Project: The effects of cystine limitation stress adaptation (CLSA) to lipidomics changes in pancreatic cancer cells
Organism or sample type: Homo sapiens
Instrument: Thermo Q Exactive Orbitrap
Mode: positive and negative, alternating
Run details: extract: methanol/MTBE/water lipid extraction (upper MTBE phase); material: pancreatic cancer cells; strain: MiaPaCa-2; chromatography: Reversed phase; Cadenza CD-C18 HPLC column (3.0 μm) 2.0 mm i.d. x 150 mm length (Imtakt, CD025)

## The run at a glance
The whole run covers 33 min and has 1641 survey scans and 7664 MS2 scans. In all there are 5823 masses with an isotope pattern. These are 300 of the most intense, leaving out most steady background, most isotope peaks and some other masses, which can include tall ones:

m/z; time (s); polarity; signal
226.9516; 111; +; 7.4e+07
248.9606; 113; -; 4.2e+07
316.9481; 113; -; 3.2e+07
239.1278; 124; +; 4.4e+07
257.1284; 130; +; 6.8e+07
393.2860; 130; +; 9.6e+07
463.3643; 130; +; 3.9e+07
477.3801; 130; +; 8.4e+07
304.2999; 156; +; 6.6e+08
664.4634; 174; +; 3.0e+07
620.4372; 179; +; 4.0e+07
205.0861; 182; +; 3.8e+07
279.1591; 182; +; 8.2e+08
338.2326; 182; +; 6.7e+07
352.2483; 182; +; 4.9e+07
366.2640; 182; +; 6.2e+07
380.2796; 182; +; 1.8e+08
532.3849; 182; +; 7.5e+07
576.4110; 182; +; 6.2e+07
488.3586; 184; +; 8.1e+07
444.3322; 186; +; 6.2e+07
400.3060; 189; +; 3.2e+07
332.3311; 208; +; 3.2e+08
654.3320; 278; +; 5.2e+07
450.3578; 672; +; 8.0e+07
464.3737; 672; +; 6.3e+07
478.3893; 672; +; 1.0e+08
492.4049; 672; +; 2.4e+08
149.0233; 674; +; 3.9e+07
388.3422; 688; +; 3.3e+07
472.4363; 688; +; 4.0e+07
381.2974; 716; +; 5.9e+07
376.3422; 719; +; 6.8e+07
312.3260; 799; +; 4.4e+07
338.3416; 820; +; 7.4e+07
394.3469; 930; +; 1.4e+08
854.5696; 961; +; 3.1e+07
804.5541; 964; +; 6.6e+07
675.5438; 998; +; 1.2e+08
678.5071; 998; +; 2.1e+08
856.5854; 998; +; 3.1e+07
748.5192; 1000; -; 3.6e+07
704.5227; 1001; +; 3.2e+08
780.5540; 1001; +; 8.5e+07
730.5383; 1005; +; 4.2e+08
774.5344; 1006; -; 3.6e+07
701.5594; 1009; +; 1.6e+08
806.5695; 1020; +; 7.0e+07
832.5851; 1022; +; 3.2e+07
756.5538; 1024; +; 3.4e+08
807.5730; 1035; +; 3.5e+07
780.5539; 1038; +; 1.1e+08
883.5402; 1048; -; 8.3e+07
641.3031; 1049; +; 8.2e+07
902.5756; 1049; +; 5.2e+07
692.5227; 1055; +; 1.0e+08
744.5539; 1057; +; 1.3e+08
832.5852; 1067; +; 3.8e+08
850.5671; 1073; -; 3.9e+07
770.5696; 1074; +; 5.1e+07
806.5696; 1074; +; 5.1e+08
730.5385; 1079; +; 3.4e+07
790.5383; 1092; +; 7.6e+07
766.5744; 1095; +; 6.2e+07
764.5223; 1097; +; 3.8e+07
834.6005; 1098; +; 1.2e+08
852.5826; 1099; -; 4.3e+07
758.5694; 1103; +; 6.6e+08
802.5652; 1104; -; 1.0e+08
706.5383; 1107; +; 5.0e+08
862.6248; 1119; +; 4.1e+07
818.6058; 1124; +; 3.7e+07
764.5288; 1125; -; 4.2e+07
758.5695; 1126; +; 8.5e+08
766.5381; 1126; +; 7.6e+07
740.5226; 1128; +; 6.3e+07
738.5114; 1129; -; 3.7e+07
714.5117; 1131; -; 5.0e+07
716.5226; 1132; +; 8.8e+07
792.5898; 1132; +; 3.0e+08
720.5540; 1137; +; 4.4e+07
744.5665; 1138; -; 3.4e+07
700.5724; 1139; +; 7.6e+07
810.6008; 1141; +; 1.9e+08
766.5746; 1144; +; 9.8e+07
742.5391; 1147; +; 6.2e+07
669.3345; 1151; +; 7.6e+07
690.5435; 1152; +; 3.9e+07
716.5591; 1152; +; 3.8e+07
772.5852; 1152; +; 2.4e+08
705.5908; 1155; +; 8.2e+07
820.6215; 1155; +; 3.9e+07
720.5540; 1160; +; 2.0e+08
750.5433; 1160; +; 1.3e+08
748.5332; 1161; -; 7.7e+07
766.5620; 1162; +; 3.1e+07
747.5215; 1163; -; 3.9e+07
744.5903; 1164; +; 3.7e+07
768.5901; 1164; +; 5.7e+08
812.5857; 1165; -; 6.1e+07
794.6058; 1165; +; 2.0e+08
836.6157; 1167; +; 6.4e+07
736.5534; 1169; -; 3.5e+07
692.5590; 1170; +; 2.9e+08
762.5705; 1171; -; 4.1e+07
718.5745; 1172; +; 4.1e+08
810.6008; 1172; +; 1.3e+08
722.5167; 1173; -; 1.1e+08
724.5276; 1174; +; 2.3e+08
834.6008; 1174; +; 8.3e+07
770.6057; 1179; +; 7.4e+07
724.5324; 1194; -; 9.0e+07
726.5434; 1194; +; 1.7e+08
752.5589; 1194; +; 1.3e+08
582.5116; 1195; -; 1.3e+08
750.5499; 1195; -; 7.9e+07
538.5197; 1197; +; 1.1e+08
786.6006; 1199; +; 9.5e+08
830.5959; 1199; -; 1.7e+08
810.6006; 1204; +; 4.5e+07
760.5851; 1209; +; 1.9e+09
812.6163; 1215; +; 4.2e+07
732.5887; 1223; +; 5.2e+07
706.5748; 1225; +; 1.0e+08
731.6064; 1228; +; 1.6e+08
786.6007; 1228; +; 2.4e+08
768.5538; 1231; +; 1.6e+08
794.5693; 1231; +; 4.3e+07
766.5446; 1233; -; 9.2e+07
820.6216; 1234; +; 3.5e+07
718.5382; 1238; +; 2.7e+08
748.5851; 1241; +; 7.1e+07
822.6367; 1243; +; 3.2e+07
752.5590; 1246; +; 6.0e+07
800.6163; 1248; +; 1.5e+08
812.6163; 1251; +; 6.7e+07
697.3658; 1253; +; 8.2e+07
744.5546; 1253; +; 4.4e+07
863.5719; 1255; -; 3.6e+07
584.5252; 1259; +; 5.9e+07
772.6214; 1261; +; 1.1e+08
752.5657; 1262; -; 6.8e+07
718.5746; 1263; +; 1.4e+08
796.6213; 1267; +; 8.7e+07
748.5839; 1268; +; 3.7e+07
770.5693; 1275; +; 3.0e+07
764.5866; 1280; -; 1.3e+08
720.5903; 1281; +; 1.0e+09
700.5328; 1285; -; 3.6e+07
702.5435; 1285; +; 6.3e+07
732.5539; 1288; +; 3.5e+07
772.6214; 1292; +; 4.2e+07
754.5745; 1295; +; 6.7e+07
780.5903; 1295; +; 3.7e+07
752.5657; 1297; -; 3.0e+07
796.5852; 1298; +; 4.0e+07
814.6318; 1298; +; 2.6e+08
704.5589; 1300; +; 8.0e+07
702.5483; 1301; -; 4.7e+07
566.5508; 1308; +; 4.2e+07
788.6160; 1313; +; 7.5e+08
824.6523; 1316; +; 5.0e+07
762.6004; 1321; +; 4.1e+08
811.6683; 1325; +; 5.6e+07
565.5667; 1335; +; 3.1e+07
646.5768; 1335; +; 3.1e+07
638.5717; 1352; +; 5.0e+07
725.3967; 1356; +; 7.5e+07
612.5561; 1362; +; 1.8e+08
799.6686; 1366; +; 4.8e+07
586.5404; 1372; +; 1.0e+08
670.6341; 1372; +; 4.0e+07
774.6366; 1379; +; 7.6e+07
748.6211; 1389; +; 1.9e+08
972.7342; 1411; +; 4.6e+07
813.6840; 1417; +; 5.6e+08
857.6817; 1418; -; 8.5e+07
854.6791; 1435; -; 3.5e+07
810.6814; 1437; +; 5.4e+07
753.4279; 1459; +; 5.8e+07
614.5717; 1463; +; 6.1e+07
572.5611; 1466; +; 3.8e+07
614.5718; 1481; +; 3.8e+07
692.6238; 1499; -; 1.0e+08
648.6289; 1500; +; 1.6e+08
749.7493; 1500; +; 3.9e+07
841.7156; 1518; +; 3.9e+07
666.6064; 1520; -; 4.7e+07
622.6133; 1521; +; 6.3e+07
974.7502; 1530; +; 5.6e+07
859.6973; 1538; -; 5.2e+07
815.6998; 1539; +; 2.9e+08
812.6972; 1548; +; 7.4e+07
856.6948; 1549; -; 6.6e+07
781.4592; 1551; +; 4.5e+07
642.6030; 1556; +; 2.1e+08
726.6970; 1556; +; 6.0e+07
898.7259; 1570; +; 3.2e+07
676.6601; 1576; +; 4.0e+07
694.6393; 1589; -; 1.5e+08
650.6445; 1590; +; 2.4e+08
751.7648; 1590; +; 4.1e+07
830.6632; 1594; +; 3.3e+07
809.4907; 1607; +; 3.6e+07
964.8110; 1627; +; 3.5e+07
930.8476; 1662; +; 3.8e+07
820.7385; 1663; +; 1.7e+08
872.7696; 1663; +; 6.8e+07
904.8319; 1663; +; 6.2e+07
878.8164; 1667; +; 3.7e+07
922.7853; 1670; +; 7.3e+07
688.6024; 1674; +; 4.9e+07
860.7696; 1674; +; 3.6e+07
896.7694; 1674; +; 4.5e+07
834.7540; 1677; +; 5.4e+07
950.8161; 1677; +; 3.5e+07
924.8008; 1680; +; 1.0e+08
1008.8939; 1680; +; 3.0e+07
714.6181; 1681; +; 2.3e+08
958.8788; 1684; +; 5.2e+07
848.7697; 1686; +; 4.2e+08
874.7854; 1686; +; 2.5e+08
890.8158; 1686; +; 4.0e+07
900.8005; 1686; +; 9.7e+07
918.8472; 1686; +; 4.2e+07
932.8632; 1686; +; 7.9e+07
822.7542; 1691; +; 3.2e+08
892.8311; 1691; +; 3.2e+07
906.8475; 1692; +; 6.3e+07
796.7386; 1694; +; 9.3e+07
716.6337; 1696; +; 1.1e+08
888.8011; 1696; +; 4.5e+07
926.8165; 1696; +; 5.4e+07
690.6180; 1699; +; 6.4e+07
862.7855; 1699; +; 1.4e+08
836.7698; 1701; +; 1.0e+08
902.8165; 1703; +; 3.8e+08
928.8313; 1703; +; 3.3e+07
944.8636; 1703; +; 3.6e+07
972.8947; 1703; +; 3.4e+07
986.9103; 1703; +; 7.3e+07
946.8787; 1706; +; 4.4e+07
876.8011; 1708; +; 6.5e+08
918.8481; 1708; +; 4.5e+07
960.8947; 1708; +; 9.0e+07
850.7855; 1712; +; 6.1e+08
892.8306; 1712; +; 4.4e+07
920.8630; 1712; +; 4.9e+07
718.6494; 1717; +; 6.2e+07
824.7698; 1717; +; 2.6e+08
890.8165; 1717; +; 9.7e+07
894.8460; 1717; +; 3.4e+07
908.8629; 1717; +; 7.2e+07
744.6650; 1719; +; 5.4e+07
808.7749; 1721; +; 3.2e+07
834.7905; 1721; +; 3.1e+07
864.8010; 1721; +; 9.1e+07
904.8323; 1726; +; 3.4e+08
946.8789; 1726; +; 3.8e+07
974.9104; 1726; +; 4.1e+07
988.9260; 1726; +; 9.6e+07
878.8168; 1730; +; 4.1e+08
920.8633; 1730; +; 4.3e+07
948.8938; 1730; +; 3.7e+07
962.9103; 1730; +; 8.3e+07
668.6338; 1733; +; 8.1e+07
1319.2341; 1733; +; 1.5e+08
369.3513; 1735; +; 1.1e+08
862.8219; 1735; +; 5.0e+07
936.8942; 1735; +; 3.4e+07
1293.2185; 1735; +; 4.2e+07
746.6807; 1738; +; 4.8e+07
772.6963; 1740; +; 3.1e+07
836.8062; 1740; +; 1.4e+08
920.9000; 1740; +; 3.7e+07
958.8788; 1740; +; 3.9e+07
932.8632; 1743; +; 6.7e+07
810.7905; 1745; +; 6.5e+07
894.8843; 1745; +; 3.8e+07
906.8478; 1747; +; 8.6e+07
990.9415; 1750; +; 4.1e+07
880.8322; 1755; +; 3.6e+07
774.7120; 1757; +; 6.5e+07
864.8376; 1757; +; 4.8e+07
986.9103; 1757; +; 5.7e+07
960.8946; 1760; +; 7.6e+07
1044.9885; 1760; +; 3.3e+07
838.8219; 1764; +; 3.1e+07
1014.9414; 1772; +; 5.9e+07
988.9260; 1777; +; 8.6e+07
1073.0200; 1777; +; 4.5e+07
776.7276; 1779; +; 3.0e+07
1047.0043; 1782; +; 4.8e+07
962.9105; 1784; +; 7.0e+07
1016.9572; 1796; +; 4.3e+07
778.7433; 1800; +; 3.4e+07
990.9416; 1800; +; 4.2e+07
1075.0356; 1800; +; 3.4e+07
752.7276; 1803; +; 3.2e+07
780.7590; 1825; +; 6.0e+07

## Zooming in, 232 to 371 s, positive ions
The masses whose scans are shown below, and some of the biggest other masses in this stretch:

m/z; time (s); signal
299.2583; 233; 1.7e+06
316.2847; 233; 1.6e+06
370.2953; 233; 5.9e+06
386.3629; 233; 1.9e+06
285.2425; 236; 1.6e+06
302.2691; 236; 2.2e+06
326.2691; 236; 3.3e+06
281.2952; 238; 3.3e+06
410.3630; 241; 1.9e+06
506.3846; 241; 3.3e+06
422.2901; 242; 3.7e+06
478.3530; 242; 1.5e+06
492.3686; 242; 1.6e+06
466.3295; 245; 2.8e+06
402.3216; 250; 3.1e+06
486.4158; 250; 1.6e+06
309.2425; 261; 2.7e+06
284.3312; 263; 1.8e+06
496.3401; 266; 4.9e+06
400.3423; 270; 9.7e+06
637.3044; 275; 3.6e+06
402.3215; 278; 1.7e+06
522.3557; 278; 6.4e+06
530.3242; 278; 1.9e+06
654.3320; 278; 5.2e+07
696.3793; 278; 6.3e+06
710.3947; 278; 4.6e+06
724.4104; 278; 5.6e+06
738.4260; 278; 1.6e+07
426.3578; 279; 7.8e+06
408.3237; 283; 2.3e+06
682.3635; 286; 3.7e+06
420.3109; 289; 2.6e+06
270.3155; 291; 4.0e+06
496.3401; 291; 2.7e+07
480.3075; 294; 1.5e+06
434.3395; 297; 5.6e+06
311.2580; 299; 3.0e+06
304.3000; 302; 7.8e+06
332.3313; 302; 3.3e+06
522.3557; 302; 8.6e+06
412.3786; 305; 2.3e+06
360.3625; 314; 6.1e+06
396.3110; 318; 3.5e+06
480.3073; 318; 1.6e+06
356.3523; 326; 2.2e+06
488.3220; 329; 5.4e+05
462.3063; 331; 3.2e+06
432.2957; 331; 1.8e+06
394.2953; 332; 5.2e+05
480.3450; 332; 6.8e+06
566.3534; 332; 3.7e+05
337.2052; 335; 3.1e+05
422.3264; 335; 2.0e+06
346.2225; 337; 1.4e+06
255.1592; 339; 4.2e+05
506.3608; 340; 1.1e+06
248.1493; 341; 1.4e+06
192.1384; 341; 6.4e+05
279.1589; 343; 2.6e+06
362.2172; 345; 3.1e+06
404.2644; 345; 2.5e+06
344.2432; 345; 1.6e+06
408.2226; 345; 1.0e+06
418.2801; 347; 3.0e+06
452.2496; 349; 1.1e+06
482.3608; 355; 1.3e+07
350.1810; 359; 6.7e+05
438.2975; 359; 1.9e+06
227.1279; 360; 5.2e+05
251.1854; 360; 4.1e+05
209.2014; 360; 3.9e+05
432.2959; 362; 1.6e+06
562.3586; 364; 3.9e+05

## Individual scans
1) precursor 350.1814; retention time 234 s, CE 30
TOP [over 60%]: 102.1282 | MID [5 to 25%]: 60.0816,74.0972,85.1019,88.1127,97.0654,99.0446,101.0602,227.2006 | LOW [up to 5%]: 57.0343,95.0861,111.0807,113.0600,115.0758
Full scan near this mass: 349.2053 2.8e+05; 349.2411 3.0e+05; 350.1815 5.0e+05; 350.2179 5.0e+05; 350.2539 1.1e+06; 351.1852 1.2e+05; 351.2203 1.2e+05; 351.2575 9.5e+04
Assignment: Candidate ion formulas, none certain: C15H28NO8+, score 0.79. If C15H28NO8+: assigned product ions: 113.0600 C6H9O2+, 101.0602 C5H9O2+, 99.0446 C5H7O2+, 97.0654 C6H9O+, 85.1019 C6H13+. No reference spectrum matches. The spectrum may be mixed.

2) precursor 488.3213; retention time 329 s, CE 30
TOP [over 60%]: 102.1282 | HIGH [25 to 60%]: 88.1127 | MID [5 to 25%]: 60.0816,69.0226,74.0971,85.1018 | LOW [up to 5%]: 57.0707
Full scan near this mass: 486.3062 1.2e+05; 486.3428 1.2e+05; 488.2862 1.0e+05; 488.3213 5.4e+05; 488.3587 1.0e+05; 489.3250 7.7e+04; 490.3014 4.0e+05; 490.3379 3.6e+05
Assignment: Candidate ion formulas, none certain: C25H46NO8+, score 0.77. If C25H46NO8+: assigned product ions: 85.1018 C6H13+, 57.0707 C4H9+. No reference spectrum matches.

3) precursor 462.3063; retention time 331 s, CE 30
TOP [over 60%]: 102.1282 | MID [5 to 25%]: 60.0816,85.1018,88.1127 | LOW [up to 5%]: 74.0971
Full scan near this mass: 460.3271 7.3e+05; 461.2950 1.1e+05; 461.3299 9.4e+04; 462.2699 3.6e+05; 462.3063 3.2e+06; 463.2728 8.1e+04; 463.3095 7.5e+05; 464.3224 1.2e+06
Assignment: Small ions: 102.1282 C6H16N+, 88.1127 C5H14N+, 85.1018 C6H13+, 60.0816 C3H10N+. Candidate ion formulas, none certain: C23H44NO8+, score 0.89. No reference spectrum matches.

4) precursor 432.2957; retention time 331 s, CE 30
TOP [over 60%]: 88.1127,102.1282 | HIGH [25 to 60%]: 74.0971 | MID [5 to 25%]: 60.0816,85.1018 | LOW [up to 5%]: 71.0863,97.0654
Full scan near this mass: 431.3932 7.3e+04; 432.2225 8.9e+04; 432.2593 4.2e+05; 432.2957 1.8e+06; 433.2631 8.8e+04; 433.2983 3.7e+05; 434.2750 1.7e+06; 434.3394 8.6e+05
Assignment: Tentative composition C22H42NO7+.
Fragment ions: 85.1018 = C6H13+ | 97.0654 = C6H9O+

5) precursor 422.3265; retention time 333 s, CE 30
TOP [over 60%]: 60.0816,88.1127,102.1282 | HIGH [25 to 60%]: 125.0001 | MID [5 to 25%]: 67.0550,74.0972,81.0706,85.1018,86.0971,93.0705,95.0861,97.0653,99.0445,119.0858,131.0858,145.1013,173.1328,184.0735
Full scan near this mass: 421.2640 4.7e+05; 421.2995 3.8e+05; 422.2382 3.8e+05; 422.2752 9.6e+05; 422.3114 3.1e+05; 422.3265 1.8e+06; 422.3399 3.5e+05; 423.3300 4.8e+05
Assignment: Tentative composition C25H44NO4+. The spectrum may be mixed.
Fragment ions: 67.0550 = C5H7+ | 81.0706 = C6H9+ | 85.1018 = C6H13+ | 93.0705 = C7H9+ | 95.0861 = C7H11+ | 97.0653 = C6H9O+ | 99.0445 = C5H7O2+ | 119.0858 = C9H11+ | 131.0858 = C10H11+ | 145.1013 = C11H13+ | 173.1328 = C13H17+

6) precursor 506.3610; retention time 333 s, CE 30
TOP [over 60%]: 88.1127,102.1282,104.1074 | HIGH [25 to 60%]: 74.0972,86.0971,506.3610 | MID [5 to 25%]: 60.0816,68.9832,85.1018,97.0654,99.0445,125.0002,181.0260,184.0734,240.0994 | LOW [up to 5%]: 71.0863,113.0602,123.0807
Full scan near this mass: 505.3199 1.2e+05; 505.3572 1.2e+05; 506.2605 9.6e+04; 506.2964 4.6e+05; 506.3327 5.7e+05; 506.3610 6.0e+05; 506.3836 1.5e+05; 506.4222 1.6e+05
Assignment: Ion C26H53NO6P+, likely [M+H]+ of C26H52NO6P; structure open. Likely class: Glycerophospholipids. The spectrum may be mixed.
Fragment ions: 60.0816 = C3H10N+ | 74.0972 = C4H12N+ | 85.1018 = C6H13+ | 86.0971 = C5H12N+ | 88.1127 = C5H14N+ | 97.0654 = C6H9O+ | 99.0445 = C5H7O2+ | 102.1282 = C6H16N+ | 104.1074 = C5H14NO+ | 123.0807 = C8H11O+ | 125.0002 = C2H6O4P+ | 181.0260 = C5H10O5P+ | 184.0734 = C5H15NO4P+ | 240.0994 = C8H19NO5P+ | 506.3610 = C26H53NO6P+ precursor

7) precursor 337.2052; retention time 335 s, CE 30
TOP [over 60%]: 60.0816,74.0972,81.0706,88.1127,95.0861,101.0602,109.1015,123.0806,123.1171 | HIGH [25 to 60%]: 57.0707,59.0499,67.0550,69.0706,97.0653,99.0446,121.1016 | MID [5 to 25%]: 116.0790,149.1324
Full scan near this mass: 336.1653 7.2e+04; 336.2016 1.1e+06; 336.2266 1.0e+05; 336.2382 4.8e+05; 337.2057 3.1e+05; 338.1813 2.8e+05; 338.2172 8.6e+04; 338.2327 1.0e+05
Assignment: Small ions: 149.1324 C11H17+, 123.1171 C9H15+, 123.0806 C8H11O+, 121.1016 C9H13+, 109.1015 C8H13+, 101.0602 C5H9O2+, 99.0446 C5H7O2+, 97.0653 C6H9O+, 95.0861 C7H11+, 88.1127 C5H14N+, 81.0706 C6H9+, 74.0972 C4H12N+, 69.0706 C5H9+, 67.0550 C5H7+, 59.0499 C3H7O+, 57.0707 C4H9+. Formula: undetermined. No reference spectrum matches.

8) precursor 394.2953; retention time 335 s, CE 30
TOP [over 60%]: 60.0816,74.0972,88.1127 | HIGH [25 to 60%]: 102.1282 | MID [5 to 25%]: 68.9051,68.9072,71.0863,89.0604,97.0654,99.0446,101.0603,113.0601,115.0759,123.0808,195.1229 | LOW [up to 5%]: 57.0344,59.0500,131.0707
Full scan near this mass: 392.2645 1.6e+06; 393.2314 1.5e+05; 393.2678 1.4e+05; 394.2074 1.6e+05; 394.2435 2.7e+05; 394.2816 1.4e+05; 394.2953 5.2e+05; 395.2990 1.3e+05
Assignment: Tentative composition C23H40NO4+. The spectrum may be mixed.
Fragment ions: 60.0816 = C3H10N+ | 71.0863 = C5H11+ | 74.0972 = C4H12N+ | 88.1127 = C5H14N+ | 97.0654 = C6H9O+ | 99.0446 = C5H7O2+ | 101.0603 = C5H9O2+ | 102.1282 = C6H16N+ | 113.0601 = C6H9O2+ | 115.0759 = C6H11O2+ | 123.0808 = C8H11O+

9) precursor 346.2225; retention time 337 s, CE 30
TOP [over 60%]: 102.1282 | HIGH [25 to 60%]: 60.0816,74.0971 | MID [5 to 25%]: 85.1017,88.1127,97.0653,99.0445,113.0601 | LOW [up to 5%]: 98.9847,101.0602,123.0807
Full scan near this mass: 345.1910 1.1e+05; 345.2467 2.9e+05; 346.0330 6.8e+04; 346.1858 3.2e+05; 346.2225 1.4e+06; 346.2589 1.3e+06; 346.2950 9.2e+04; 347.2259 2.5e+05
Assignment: Tentative composition C17H32NO6+. The spectrum may be mixed.
Fragment ions: 85.1017 = C6H13+ | 97.0653 = C6H9O+ | 99.0445 = C5H7O2+ | 113.0601 = C6H9O2+

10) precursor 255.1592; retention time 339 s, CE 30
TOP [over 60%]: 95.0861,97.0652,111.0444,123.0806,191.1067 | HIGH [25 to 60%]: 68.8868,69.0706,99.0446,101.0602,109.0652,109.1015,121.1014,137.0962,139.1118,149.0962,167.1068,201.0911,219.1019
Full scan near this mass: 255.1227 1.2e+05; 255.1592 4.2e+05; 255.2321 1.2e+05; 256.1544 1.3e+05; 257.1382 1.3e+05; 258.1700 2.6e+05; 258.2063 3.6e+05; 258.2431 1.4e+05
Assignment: Ion C14H23O4+, likely [M+H]+ of C14H22O4; structure open.
Fragment ions: 69.0706 = C5H9+ loss of C9H14O4 | 95.0861 = C7H11+ loss of C7H12O4 | 97.0652 = C6H9O+ loss of C8H14O3 | 99.0446 = C5H7O2+ loss of C9H16O2 | 101.0602 = C5H9O2+ loss of C9H14O2 | 109.0652 = C7H9O+ loss of C7H14O3 | 109.1015 = C8H13+ loss of C6H10O4 | 111.0444 = C6H7O2+ loss of C8H16O2 | 121.1014 = C9H13+ loss of C5H10O4 | 123.0806 = C8H11O+ loss of C6H12O3 | 137.0962 = C9H13O+ loss of C5H10O3 | 139.1118 = C9H15O+ loss of C5H8O3 | 149.0962 = C10H13O+ loss of C4H10O3 | 167.1068 = C10H15O2+ loss of C4H8O2 | 191.1067 = C12H15O2+

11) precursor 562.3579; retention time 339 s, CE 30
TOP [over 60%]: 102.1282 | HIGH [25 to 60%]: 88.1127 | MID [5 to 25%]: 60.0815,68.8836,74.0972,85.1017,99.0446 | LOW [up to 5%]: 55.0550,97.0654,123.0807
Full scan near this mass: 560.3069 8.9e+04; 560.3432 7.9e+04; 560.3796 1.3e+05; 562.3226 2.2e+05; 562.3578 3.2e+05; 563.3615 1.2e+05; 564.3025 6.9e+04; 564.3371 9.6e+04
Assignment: Candidate ion formulas, none certain: C28H52NO10+, score 0.71. If C28H52NO10+: assigned ions: 99.0446 C5H7O2+, 97.0654 C6H9O+, 85.1017 C6H13+. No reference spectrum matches.

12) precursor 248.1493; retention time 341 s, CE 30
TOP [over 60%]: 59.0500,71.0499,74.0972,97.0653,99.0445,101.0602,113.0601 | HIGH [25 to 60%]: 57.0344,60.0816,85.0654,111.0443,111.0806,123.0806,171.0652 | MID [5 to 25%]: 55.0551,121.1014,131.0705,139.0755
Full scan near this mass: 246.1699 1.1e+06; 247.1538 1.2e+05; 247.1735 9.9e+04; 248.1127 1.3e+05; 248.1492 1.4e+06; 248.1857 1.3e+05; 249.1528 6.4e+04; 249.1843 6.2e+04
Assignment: Tentative composition C11H22NO5+.
Fragment ions: 55.0551 = C4H7+ loss of C7H15NO5 | 57.0344 = C3H5O+ loss of C8H17NO4 | 59.0500 = C3H7O+ loss of C8H15NO4 | 71.0499 = C4H7O+ loss of C7H15NO4 | 85.0654 = C5H9O+ loss of C6H13NO4 | 97.0653 = C6H9O+ loss of C5H13NO4 | 99.0445 = C5H7O2+ loss of C6H15NO3 | 101.0602 = C5H9O2+ loss of C6H13NO3 | 111.0443 = C6H7O2+ | 111.0806 = C7H11O+ loss of C4H11NO4 | 113.0601 = C6H9O2+ loss of C5H13NO3 | 121.1014 = C9H13+ | 123.0806 = C8H11O+ | 131.0705 = C6H11O3+ loss of C5H11NO2 | 139.0755 = C8H11O2+ | 171.0652 = C8H11O4+

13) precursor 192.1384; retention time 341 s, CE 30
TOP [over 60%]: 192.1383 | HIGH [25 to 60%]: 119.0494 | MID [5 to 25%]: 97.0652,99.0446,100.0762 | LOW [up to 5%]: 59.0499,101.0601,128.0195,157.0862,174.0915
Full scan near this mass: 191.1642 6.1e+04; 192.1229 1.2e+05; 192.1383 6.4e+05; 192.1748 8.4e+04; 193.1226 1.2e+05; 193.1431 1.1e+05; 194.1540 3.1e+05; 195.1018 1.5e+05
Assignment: Likely DEET, CCN(CC)C(=O)c1cccc(C)c1 (C12H17NO, [M+H]+). Likely class: Benzene and substituted derivatives.
Candidates for C12H17NO [M+H]+, with the chance of each: DEET, CCN(CC)C(=O)c1cccc(C)c1: 76% | N,N-diethyl-4-methylbenzamide, CCN(CC)C(=O)c1ccc(C)cc1: 4% | something else: 20%
Fragment ions: 59.0499 = C3H7O+ loss of C9H11N | 97.0652 = C6H9O+ loss of C6H9N | 100.0762 = C5H10NO+ (piece *C(=O)N(CC)CC) | 119.0494 = C8H7O+ (piece *C(=O)c1cccc(C)c1) | 192.1383 = C12H18NO+ precursor

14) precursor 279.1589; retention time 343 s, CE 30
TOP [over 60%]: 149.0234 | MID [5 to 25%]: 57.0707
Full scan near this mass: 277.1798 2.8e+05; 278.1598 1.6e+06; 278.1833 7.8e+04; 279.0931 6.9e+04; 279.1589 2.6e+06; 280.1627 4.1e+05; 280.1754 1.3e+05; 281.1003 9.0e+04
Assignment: Ion C16H23O4+, likely [M+H]+ of C16H22O4; structure open. Likely class: Benzene and substituted derivatives.
Fragment ions: 57.0707 = C4H9+ | 149.0234 = C8H5O3+ loss of C8H18O

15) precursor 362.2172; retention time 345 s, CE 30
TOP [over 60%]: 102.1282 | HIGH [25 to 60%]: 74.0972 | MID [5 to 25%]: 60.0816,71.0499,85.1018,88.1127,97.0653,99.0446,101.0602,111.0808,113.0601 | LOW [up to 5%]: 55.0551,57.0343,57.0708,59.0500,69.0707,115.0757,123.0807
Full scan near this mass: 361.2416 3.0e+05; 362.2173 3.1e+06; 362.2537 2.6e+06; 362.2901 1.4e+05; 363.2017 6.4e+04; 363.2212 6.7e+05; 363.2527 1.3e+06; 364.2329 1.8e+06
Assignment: Tentative composition C17H32NO7+.
Fragment ions: 57.0343 = C3H5O+ | 71.0499 = C4H7O+ | 85.1018 = C6H13+ | 97.0653 = C6H9O+ | 99.0446 = C5H7O2+ | 101.0602 = C5H9O2+ | 111.0808 = C7H11O+ | 113.0601 = C6H9O2+ | 123.0807 = C8H11O+

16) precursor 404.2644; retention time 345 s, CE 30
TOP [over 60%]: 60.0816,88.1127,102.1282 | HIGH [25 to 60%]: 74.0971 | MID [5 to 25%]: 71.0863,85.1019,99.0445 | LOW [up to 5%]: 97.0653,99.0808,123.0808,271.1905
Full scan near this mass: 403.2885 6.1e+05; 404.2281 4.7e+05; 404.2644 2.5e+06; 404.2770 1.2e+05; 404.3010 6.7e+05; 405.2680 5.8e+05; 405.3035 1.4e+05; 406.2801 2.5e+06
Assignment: Small ions: 102.1282 C6H16N+, 99.0445 C5H7O2+, 88.1127 C5H14N+, 85.1019 C6H13+, 74.0971 C4H12N+, 71.0863 C5H11+. Formula: undetermined. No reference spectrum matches.

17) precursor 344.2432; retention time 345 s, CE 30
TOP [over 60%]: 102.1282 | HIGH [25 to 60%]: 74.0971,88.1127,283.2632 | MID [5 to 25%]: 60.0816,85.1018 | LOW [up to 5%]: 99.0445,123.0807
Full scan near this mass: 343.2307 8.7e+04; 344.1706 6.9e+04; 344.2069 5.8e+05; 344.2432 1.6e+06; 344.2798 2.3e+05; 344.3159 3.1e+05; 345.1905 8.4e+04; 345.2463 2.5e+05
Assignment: Tentative composition C18H34NO5+.
Fragment ions: 60.0816 = C3H10N+ | 74.0971 = C4H12N+ | 85.1018 = C6H13+ | 88.1127 = C5H14N+ | 102.1282 = C6H16N+

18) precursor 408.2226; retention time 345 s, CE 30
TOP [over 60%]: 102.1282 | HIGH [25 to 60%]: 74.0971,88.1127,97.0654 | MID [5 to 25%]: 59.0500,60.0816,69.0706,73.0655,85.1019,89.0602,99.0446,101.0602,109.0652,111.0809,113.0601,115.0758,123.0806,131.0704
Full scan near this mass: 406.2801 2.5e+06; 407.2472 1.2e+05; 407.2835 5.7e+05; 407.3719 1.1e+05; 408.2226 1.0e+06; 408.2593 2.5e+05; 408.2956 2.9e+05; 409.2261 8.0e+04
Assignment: Tentative composition C18H34NO9+.
Fragment ions: 59.0500 = C3H7O+ | 69.0706 = C5H9+ | 73.0655 = C4H9O+ | 85.1019 = C6H13+ | 89.0602 = C4H9O2+ | 97.0654 = C6H9O+ | 99.0446 = C5H7O2+ | 101.0602 = C5H9O2+ | 109.0652 = C7H9O+ | 111.0809 = C7H11O+ | 113.0601 = C6H9O2+ | 115.0758 = C6H11O2+ | 123.0806 = C8H11O+ | 131.0704 = C6H11O3+

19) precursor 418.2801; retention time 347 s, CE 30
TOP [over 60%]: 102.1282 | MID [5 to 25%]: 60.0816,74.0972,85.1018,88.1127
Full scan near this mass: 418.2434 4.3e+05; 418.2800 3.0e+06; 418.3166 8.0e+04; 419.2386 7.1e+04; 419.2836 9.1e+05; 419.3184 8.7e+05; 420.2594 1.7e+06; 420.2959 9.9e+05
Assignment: Tentative composition C21H40NO7+. The call may need more than this one scan.
Fragment ions: 85.1018 = C6H13+

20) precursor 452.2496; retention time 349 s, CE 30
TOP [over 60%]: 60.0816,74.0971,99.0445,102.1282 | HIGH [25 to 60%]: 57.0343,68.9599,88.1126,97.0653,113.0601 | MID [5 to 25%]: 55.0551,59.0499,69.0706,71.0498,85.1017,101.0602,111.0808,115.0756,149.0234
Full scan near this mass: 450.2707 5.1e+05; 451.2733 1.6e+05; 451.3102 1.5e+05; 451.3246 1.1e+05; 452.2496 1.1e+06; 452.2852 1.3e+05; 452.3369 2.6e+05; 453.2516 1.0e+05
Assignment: Candidate ion formulas, none certain: C20H38NO10+, score 0.86. If C20H38NO10+: fragments: 149.0234 C8H5O3+, 115.0756 C6H11O2+, 113.0601 C6H9O2+, 111.0808 C7H11O+, 101.0602 C5H9O2+, 99.0445 C5H7O2+, 97.0653 C6H9O+, 85.1017 C6H13+, 71.0498 C4H7O+, 69.0706 C5H9+, 59.0499 C3H7O+, 57.0343 C3H5O+, 55.0551 C4H7+. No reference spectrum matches.

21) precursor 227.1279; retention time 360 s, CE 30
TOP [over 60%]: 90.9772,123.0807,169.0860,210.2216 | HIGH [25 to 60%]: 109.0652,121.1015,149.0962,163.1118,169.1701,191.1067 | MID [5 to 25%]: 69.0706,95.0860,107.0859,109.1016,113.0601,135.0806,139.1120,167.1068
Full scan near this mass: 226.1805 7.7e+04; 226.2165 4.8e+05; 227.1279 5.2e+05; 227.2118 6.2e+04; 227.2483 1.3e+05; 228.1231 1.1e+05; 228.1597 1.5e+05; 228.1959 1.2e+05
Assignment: Precursor loses 2 H2O to 191.1067, C2H4O2 to 167.1068, CH2O2 + H2O to 163.1118, C5H8O4 to 95.0860. Small ions: 149.0962 C10H13O+, 139.1120 C9H15O+, 135.0806 C9H11O+, 123.0807 C8H11O+, 121.1015 C9H13+, 113.0601 C6H9O2+, 109.1016 C8H13+, 109.0652 C7H9O+, 107.0859 C8H11+, 95.0860 C7H11+, 69.0706 C5H9+. Formula: undetermined. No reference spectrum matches.

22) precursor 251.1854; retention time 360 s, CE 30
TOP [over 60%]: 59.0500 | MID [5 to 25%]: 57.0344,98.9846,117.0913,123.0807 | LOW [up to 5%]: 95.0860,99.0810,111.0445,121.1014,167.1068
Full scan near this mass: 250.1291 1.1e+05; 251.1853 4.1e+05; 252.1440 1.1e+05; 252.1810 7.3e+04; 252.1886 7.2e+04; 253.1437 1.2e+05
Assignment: Tentatively Tetrapropylene glycol, CC(O)COC(C)COC(C)COC(C)CO or a related isomer (C12H26O5, [M+H]+). Likely class: Organooxygen compounds.
Candidates for C12H26O5 [M+H]+, with the chance of each: Tetrapropylene glycol, CC(O)COC(C)COC(C)COC(C)CO: 32% | CC(O)COCC(C)OC(C)COCC(C)O: 7% | 1-[2-[2-(2-hydroxypropoxy)propoxy]propoxy]propan-2-ol, CC(O)COCC(C)OCC(C)OCC(C)O: 6% | 3-[3-[3-(3-hydroxypropoxy)propoxy]propoxy]propan-1-ol, OCCCOCCCOCCCOCCCO: 4% | something else: 51%
Fragment ions: 57.0344 = C3H5O+ | 59.0500 = C3H7O+ loss of C9H20O4 | 111.0445 = C6H7O2+ | 117.0913 = C6H13O2+ loss of C6H14O3 | 121.1014 = C9H13+ | 123.0807 = C8H11O+ | 167.1068 = C10H15O2+

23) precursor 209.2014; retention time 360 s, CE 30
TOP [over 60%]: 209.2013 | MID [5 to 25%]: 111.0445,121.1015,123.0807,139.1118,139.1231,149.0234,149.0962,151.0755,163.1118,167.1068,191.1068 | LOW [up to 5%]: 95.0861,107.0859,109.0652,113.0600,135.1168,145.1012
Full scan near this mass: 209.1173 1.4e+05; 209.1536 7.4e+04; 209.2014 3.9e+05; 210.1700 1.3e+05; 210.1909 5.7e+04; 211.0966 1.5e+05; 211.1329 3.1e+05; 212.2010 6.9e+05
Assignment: Tentative composition C13H25N2+. The call may need more than this one scan.

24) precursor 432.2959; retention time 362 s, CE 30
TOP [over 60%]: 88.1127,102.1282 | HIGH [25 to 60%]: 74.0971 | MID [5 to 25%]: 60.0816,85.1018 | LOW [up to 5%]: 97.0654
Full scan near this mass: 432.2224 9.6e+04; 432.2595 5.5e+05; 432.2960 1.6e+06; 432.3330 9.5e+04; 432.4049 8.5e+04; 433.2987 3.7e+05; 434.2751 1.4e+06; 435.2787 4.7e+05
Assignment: Tentative composition C22H42NO7+.
Fragment ions: 85.1018 = C6H13+

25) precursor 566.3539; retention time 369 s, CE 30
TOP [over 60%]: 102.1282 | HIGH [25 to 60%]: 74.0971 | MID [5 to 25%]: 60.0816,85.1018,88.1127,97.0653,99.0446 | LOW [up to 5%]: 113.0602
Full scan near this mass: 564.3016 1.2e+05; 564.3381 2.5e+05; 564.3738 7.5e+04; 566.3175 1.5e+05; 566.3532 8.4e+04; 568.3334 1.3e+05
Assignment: Candidate ion formulas, none certain: C27H52NO11+, score 0.69. If C27H52NO11+: fragments: 113.0602 C6H9O2+, 99.0446 C5H7O2+, 97.0653 C6H9O+, 85.1018 C6H13+. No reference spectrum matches. The spectrum may be mixed.

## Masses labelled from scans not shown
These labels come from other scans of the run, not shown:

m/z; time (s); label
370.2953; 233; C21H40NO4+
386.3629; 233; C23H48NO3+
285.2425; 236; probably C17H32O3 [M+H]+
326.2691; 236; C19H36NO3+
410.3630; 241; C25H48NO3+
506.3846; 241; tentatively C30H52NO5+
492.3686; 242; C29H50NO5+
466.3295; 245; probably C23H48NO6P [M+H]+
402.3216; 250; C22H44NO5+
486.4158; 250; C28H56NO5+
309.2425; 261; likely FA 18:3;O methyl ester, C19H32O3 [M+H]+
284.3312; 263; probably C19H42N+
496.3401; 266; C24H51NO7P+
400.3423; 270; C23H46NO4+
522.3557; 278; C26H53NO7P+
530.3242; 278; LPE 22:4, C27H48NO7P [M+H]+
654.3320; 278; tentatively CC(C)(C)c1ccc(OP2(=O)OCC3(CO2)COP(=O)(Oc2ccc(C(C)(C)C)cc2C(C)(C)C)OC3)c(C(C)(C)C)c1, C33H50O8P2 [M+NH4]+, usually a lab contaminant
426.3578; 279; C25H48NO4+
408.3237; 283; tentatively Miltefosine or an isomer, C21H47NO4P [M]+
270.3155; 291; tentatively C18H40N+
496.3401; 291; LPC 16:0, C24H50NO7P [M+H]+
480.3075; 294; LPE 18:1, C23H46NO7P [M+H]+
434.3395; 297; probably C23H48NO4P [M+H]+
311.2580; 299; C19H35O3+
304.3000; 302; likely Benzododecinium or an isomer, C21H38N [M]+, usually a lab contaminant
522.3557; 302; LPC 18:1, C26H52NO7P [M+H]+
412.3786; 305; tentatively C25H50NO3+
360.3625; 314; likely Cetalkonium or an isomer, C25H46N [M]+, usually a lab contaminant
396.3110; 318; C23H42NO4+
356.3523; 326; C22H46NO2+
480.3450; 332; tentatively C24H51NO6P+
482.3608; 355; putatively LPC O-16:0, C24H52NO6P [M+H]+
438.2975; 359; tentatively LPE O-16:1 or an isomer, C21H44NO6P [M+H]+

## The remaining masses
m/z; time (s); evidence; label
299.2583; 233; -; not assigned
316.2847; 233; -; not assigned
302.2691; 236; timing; probably [M+NH4]+ of the molecule that gives 285.2425 (C17H32O3)
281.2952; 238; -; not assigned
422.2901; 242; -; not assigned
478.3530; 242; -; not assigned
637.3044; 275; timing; probably [M+H]+ of the molecule that gives 654.3320 (C33H50O8P2), usually a lab contaminant
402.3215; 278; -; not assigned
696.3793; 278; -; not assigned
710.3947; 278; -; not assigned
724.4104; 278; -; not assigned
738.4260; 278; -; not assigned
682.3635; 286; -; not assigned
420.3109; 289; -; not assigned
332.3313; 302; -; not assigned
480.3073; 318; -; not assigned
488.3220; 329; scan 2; not assigned
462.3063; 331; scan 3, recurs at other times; not assigned (perhaps background, or a peak's tail)
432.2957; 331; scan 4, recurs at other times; tentatively C22H42NO7+ (perhaps background, or a peak's tail)
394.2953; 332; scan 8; tentatively C23H40NO4+ (the spectrum may be mixed)
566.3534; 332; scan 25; not assigned
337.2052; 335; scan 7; not assigned
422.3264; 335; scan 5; tentatively C25H44NO4+ (the spectrum may be mixed)
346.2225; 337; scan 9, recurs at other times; tentatively C17H32NO6+ (the spectrum may be mixed) (perhaps background, or a peak's tail)
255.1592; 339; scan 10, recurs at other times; probably C14H22O4 [M+H]+ (perhaps background, or a peak's tail)
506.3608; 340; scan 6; probably C26H52NO6P [M+H]+ (the spectrum may be mixed)
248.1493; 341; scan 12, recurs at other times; tentatively C11H22NO5+ (perhaps background, or a peak's tail)
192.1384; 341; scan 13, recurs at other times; likely DEET, C12H17NO [M+H]+ (perhaps background, or a peak's tail)
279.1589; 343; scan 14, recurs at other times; probably C16H22O4 [M+H]+ (perhaps background, or a peak's tail)
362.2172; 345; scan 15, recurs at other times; tentatively C17H32NO7+ (perhaps background, or a peak's tail)
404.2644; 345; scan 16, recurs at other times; not assigned (perhaps background, or a peak's tail)
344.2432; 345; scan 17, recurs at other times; tentatively C18H34NO5+ (perhaps background, or a peak's tail)
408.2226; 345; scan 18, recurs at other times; tentatively C18H34NO9+ (perhaps background, or a peak's tail)
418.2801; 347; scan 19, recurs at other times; tentatively C21H40NO7+ (perhaps background, or a peak's tail)
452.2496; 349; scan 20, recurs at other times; not assigned (perhaps background, or a peak's tail)
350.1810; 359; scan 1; not assigned
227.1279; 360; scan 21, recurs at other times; not assigned (perhaps background, or a peak's tail)
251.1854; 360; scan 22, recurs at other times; tentatively Tetrapropylene glycol or an isomer, C12H26O5 [M+H]+, usually a lab contaminant (perhaps background, or a peak's tail)
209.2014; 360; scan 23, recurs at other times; tentatively C13H25N2+ (perhaps background, or a peak's tail)
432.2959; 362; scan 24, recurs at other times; tentatively C22H42NO7+ (perhaps background, or a peak's tail)
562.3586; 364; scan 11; not assigned

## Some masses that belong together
- At 236 s, 2 masses probably come from one molecule, C17H32O3: 285.2425 [M+H]+ and 302.2691 [M+NH4]+.
- At 278 s, 2 masses probably come from one molecule, tentatively CC(C)(C)c1ccc(OP2(=O)OCC3(CO2)COP(=O)(Oc2ccc(C(C)(C)C)cc2C(C)(C)C)OC3)c(C(C)(C)C)c1 (C33H50O8P2), usually a lab contaminant: 654.3320 [M+NH4]+ and 637.3044 [M+H]+.